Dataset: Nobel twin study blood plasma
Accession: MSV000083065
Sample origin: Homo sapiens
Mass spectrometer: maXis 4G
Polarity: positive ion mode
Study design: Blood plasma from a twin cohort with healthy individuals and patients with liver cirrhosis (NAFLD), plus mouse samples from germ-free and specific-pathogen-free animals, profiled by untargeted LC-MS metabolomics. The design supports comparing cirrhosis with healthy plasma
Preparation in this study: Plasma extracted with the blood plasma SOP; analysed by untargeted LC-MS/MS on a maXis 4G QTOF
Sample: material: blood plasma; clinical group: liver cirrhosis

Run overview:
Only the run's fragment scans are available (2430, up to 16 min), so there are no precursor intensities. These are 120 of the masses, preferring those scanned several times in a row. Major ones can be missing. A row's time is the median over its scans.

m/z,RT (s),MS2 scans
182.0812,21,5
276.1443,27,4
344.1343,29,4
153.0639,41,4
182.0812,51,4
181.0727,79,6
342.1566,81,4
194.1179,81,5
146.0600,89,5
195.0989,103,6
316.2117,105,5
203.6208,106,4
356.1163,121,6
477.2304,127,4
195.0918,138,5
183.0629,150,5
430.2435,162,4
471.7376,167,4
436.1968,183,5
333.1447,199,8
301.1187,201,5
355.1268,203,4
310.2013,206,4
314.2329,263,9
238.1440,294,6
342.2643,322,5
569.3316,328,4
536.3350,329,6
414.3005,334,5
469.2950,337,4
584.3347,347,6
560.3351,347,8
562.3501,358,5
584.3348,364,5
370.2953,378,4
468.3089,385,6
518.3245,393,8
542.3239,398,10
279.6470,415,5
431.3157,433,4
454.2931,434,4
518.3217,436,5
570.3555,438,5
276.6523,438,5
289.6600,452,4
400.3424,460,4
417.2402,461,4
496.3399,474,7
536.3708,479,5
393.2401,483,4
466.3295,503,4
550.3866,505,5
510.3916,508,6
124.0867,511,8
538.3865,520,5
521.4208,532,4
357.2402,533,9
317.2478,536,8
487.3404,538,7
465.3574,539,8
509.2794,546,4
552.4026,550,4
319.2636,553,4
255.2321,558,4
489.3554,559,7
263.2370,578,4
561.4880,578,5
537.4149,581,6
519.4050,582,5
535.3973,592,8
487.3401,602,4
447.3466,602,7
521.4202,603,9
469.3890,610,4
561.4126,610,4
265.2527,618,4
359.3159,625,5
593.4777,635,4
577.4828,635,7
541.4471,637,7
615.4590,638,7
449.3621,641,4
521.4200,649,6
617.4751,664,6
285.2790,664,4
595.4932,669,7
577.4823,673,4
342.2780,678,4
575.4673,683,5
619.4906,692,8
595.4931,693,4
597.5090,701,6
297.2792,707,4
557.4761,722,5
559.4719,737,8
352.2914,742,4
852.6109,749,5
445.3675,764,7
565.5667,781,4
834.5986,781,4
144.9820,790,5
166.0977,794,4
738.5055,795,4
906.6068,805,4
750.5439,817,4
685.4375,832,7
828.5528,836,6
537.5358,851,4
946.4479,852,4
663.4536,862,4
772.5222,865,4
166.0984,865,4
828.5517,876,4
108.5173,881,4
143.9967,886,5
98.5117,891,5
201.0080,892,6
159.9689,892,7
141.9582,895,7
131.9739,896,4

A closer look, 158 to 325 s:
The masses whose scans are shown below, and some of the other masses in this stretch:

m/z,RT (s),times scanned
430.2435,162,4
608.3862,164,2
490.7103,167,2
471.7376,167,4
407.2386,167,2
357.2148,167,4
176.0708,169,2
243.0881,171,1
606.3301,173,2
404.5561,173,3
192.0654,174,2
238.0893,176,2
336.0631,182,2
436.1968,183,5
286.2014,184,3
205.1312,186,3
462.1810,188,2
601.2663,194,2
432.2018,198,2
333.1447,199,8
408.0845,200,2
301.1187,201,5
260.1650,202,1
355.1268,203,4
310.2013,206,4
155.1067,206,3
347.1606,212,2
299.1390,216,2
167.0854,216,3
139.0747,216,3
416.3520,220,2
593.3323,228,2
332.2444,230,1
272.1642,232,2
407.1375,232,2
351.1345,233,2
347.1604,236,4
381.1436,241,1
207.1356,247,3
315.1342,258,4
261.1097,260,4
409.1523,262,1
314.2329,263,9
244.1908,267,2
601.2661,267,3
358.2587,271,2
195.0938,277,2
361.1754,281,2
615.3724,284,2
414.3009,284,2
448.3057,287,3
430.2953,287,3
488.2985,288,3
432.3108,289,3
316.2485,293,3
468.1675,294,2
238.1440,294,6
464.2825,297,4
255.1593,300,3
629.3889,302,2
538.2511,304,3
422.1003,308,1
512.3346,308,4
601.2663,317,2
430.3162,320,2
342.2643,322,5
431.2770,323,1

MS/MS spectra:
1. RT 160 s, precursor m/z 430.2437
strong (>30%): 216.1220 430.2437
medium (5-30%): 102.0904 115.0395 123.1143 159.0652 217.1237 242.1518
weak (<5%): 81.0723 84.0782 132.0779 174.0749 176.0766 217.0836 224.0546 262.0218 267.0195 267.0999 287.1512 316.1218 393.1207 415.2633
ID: Tentative composition C21H36NO8+.
Assigned peaks:
m/z 430.2437 precursor
m/z 224.0546 C10H10NO5+
m/z 216.1220 C10H18NO4+
m/z 174.0749 C7H12NO4+
m/z 159.0652 C7H11O4+
m/z 115.0395 C5H7O3+
m/z 102.0904 C5H12NO+

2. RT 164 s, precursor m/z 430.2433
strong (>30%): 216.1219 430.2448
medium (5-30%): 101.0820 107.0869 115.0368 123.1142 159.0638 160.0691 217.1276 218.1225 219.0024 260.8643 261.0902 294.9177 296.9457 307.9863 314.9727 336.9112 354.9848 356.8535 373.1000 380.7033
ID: Composition C21H36NO8+; not identified further. This scan alone may not settle the call.

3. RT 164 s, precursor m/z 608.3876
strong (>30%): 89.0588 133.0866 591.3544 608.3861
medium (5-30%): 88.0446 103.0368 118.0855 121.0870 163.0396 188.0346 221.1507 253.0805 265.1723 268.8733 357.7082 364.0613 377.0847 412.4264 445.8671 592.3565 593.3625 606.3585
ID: Tentative composition C26H58NO14+. This scan alone may not settle the call.

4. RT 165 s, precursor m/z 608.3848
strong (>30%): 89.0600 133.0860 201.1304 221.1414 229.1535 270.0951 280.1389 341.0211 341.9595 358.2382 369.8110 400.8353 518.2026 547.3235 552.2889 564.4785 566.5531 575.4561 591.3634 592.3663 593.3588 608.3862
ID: Tentative composition C26H58NO14+.

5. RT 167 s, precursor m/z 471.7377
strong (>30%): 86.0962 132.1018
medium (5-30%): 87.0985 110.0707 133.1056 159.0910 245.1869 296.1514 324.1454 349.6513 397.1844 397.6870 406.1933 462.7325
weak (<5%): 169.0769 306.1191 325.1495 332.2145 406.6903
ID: By mass alone: 159.0910 C10H11N2+, 132.1018 C6H14NO2+, 110.0707 C5H8N3+, 86.0962 C5H12N+. Possible markers: 86.0962 (leucine or isoleucine immonium).

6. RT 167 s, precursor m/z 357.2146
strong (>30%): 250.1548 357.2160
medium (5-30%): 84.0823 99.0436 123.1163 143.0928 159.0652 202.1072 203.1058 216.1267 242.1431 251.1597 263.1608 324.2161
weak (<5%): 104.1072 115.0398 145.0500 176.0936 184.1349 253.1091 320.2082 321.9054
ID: By mass alone: 145.0500 C7H5N4+, 143.0928 C5H11N4O+, 123.1163 C9H15+, 104.1072 C5H14NO+, 99.0436 C5H7O2+.

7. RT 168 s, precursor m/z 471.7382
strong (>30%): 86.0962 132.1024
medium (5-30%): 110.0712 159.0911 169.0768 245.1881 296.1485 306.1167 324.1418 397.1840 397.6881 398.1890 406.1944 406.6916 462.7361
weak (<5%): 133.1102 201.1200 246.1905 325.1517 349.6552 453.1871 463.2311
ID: By mass alone: 159.0911 C10H11N2+, 110.0712 C5H8N3+, 86.0962 C5H12N+. Possible markers: 110.0712 (histidine immonium), 86.0962 (leucine or isoleucine immonium).

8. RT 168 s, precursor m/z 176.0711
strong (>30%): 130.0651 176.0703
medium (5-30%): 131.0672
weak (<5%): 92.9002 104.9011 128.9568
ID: C10H10NO2+; most likely C10H9NO2 as [M+H]+. No structure assigned. This scan alone may not settle the call.
Assigned peaks:
m/z 176.0703 precursor
m/z 130.0651 C9H8N+ (loss of CH2O2)

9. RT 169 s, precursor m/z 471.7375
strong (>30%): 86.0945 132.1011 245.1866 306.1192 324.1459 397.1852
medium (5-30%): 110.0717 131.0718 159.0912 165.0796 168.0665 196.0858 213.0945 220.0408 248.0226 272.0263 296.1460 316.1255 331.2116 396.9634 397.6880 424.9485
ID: By mass alone: 159.0912 C10H11N2+, 132.1011 C6H14NO2+. Possible markers: 159.0912 (tryptophan immonium).

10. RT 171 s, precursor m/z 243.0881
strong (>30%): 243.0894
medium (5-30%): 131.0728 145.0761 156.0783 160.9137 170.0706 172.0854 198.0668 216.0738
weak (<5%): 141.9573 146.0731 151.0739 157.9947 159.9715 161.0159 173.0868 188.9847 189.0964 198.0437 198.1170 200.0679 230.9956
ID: Losses from the precursor: CH3NO to 198.0668. By mass alone: 170.0706 C10H8N3+, 145.0761 C9H9N2+.

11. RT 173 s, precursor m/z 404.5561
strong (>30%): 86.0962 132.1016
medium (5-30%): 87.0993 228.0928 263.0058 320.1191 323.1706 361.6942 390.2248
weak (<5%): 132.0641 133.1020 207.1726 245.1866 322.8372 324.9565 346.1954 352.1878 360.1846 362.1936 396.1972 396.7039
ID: By mass alone: 132.1016 C6H14NO2+, 86.0962 C5H12N+. Possible markers: 86.0962 (leucine or isoleucine immonium).

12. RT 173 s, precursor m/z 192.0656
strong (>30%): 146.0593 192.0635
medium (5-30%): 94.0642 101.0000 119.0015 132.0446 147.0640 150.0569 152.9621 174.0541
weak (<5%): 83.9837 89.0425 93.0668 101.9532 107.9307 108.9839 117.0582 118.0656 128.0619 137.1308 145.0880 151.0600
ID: C10H10NO3+; most likely C10H9NO3 as [M+H]+. No structure assigned. This scan alone may not settle the call.
Ranked candidates for C10H9NO3 [M+H]+:
0.12 (2-oxo-2,3-dihydro-1H-indol-3-yl)acetic acid, O=C(O)CC1C(O)=Nc2ccccc21
0.05 2-oxo-1,2,3,4-tetrahydroquinoline-4-carboxylic acid, O=C(O)C1CC(O)=Nc2ccccc21
0.83 other
Assigned peaks:
m/z 192.0635 precursor
m/z 174.0541 C10H8NO2+ (loss of H2O)
m/z 146.0593 C9H8NO+ (loss of CH2O2)
m/z 132.0446 C8H6NO+ (loss of C2H4O2)
m/z 118.0656 C8H8N+ (loss of C2H2O3)
m/z 94.0642 C6H8N+ (loss of C4H2O3)

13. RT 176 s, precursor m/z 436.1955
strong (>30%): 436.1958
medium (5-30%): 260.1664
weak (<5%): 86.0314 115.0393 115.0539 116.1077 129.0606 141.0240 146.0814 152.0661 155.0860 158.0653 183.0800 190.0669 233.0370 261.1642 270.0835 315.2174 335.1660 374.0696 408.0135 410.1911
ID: Tentative composition C22H30NO8+. This scan alone may not settle the call.

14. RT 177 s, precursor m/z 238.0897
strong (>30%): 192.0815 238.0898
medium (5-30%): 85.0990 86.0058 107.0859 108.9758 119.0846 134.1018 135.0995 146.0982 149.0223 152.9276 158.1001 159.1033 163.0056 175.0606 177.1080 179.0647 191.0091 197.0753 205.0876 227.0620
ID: Tentative composition C12H16NO2S+.

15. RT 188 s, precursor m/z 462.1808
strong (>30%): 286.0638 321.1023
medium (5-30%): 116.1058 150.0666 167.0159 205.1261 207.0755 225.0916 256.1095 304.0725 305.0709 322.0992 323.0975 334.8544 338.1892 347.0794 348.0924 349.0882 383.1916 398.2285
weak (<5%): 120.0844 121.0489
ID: C21H28N5O5S+; most likely C21H27N5O5S as [M+H]+. No structure assigned.
Ranked candidates for C21H27N5O5S [M+H]+:
0.22 4-trans-Hydroxyglipizide, Cc1cnc(C(=O)NCCc2ccc(S(=O)(=O)NC(=O)NC3CCC(O)CC3)cc2)cn1
0.09 3-cis-Hydroxyglipizide, Cc1cnc(C(=O)NCCc2ccc(S(=O)(=O)NC(=O)NC3CCCC(O)C3)cc2)cn1
0.03 Cc1cncc(C(=O)NCCc2ccc(S(=O)(=O)NC(=O)NC3CCC(O)CC3)cc2)n1 (in silico)
0.03 Cc1cncc(C(=O)NCCc2ccc(S(=O)(=O)NC(=O)NC3CCCCC3O)cc2)n1 (in silico)
0.63 other
Assigned peaks:
m/z 347.0794 C15H15N4O4S+
m/z 322.0992 C18H16N3OS+
m/z 321.1023 C16H19NO4S+•
m/z 286.0638 C14H12N3O2S+
m/z 207.0755 C10H11N2O3+
m/z 167.0159 C8H7O2S+
m/z 150.0666 C7H8N3O+
m/z 121.0489 C4H9O4+
m/z 120.0844 C5H14NS+

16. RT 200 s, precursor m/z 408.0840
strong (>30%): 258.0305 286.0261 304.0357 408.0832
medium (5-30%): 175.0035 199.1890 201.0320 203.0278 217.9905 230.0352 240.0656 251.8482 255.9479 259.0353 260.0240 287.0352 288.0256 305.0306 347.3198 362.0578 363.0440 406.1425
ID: C19H19ClNO7+; most likely C19H18ClNO7 as [M+H]+. No structure assigned. Class: Benzene and substituted derivatives.
Ranked candidates for C19H18ClNO7 [M+H]+:
0.43 CCOC(=O)c1c(COCC(=O)O)nc(C)c(C(=O)O)c1-c1ccccc1Cl
0.57 other
Assigned peaks:
m/z 408.0832 precursor
m/z 304.0357 C15H11ClNO4+
m/z 288.0256 C11H11ClNO6+
m/z 286.0261 C15H9ClNO3+
m/z 258.0305 C14H9ClNO2+
m/z 240.0656 C14H10NO3+
m/z 230.0352 C13H9ClNO+
m/z 175.0035 C6H6ClNO3+•

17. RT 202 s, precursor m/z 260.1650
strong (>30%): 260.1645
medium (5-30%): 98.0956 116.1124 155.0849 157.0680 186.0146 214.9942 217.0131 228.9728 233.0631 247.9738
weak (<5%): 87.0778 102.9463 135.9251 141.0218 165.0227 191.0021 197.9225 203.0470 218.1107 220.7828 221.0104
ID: Tentative composition C16H22NO2+.

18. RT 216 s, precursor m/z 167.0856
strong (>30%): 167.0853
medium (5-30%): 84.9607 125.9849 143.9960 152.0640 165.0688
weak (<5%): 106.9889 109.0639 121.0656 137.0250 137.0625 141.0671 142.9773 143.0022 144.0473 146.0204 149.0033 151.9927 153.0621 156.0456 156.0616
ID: Tentative composition C13H11+.

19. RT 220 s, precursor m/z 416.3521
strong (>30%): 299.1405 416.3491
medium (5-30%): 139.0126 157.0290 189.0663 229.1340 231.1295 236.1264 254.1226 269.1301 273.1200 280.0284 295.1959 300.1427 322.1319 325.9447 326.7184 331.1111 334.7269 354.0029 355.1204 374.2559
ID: Tentative composition C27H46NO2+.

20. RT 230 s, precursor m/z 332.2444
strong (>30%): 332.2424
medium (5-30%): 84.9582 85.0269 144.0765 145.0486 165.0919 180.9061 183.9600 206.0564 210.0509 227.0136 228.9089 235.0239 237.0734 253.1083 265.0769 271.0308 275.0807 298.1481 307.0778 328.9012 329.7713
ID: Tentative composition C17H34NO5+. This scan alone may not settle the call.

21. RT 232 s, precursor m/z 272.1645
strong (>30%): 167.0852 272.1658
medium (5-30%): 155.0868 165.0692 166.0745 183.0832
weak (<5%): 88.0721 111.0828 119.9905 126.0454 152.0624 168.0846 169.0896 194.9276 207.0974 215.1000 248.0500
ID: Composition C17H22NO2+; not identified further. This scan alone may not settle the call.
Assigned peaks:
m/z 272.1658 precursor
m/z 167.0852 C13H11+

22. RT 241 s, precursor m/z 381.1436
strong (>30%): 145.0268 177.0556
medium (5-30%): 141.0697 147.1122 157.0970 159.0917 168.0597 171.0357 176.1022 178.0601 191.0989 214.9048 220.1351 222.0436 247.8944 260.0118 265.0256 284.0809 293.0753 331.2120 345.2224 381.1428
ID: By mass alone: 159.0917 C10H11N2+, 157.0970 C7H13N2O2+, 147.1122 C6H15N2O2+, 141.0697 C11H9+.

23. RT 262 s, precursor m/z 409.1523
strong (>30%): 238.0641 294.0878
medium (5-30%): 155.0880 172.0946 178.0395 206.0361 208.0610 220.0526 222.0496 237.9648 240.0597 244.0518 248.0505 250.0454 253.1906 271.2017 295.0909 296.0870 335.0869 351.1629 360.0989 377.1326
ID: Composition C20H26ClN2O5+; not identified further.

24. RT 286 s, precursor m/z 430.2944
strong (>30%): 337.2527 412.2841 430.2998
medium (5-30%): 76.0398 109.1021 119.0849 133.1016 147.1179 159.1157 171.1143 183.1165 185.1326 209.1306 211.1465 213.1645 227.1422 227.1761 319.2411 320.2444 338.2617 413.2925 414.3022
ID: Candidate ion formulas, none certain: C26H40NO4+, score 0.93. If C26H40NO4+: assigned ions: 412.2841 C26H38NO3+, 337.2527 C24H33O+, 319.2411 C24H31+, 227.1422 C16H19O+, 185.1326 C14H17+, 183.1165 C14H15+, 159.1157 C12H15+, 133.1016 C10H13+, 119.0849 C9H11+, 76.0398 C2H6NO2+.

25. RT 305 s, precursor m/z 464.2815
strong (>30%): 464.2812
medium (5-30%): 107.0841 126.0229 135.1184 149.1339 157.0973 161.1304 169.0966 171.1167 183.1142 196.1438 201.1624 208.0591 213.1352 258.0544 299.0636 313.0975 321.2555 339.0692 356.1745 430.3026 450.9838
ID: Tentative composition C26H42NO4S+. This scan alone may not settle the call.

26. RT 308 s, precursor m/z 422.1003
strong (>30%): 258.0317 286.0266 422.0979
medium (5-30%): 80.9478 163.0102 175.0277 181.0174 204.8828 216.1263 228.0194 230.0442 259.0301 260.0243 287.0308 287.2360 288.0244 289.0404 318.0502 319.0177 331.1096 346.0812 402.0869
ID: Likely O-Des[2-aminoethyl]-O-carboxymethyl dehydroamlodipine, CCOC(=O)c1c(COCC(=O)O)nc(C)c(C(=O)OC)c1-c1ccccc1Cl or a close isomer (C20H20ClNO7, [M+H]+). Class: Benzene and substituted derivatives.
Ranked candidates for C20H20ClNO7 [M+H]+:
0.41 O-Des[2-aminoethyl]-O-carboxymethyl dehydroamlodipine, CCOC(=O)c1c(COCC(=O)O)nc(C)c(C(=O)OC)c1-c1ccccc1Cl
0.59 other
Assigned peaks:
m/z 422.0979 precursor
m/z 331.1096 C19H20ClO3+ (loss of CHNO4)
m/z 318.0502 C13H15ClO7+•
m/z 289.0404 C19H10ClO+
m/z 286.0266 C15H9ClNO3+
m/z 258.0317 C14H9ClNO2+
m/z 230.0442 C12H8NO4+

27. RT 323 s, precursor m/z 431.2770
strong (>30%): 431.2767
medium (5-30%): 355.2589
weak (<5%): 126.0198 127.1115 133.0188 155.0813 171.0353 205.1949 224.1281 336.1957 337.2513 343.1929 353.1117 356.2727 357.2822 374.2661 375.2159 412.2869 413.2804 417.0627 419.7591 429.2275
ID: Tentative composition C24H40NaO5+.

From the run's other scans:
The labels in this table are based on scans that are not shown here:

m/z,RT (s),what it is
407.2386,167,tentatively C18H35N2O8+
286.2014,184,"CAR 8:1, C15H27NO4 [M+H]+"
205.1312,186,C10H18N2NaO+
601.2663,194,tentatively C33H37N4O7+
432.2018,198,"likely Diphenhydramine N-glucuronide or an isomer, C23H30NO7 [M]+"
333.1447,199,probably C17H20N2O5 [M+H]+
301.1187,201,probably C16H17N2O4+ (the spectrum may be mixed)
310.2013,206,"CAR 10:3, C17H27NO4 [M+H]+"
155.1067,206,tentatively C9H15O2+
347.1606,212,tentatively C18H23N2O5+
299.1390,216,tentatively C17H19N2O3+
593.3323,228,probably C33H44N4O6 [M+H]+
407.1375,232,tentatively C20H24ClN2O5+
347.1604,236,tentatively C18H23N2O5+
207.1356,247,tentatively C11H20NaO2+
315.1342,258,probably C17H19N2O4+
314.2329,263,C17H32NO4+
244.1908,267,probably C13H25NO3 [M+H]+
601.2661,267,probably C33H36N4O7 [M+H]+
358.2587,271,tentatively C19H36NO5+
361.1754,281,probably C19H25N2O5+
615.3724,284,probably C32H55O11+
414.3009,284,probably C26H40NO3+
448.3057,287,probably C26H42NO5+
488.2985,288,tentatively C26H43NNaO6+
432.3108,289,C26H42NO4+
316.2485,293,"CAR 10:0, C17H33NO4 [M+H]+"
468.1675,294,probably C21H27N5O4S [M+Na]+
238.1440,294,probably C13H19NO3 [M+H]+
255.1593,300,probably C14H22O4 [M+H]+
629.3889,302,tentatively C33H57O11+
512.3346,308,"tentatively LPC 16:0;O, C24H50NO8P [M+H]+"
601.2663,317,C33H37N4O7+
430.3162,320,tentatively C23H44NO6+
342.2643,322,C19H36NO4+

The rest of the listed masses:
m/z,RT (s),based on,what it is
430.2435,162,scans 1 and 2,tentatively C21H36NO8+
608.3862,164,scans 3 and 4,"tentatively C26H58NO14+, in a PEG-type series, so probably a contaminant"
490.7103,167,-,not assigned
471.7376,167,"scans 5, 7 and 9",not assigned
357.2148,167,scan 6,not assigned
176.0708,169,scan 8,probably C10H9NO2 [M+H]+
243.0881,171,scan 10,not assigned
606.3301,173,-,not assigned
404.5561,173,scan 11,not assigned
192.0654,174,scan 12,probably C10H9NO3 [M+H]+
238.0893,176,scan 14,tentatively C12H16NO2S+
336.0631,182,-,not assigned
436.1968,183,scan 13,tentatively C22H30NO8+
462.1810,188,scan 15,probably C21H27N5O5S [M+H]+
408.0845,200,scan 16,probably C19H18ClNO7 [M+H]+
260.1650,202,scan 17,tentatively C16H22NO2+
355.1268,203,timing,probably [M+Na]+ of the molecule that gives 333.1447 (C17H20N2O5)
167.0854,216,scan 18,tentatively C13H11+
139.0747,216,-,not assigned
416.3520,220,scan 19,tentatively C27H46NO2+
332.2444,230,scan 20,tentatively C17H34NO5+
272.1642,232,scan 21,probably C17H22NO2+
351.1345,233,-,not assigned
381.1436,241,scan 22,not assigned
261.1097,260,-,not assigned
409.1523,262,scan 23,probably C20H26ClN2O5+
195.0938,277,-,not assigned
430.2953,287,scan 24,not assigned
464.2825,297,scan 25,tentatively C26H42NO4S+
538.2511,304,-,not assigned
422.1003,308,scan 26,"likely O-Des[2-aminoethyl]-O-carboxymethyl dehydroamlodipine or an isomer, C20H20ClNO7 [M+H]+"
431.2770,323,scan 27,tentatively C24H40NaO5+

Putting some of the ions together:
- At 199 s, 2 masses probably come from one molecule, C17H20N2O5: 333.1447 [M+H]+ and 355.1268 [M+Na]+.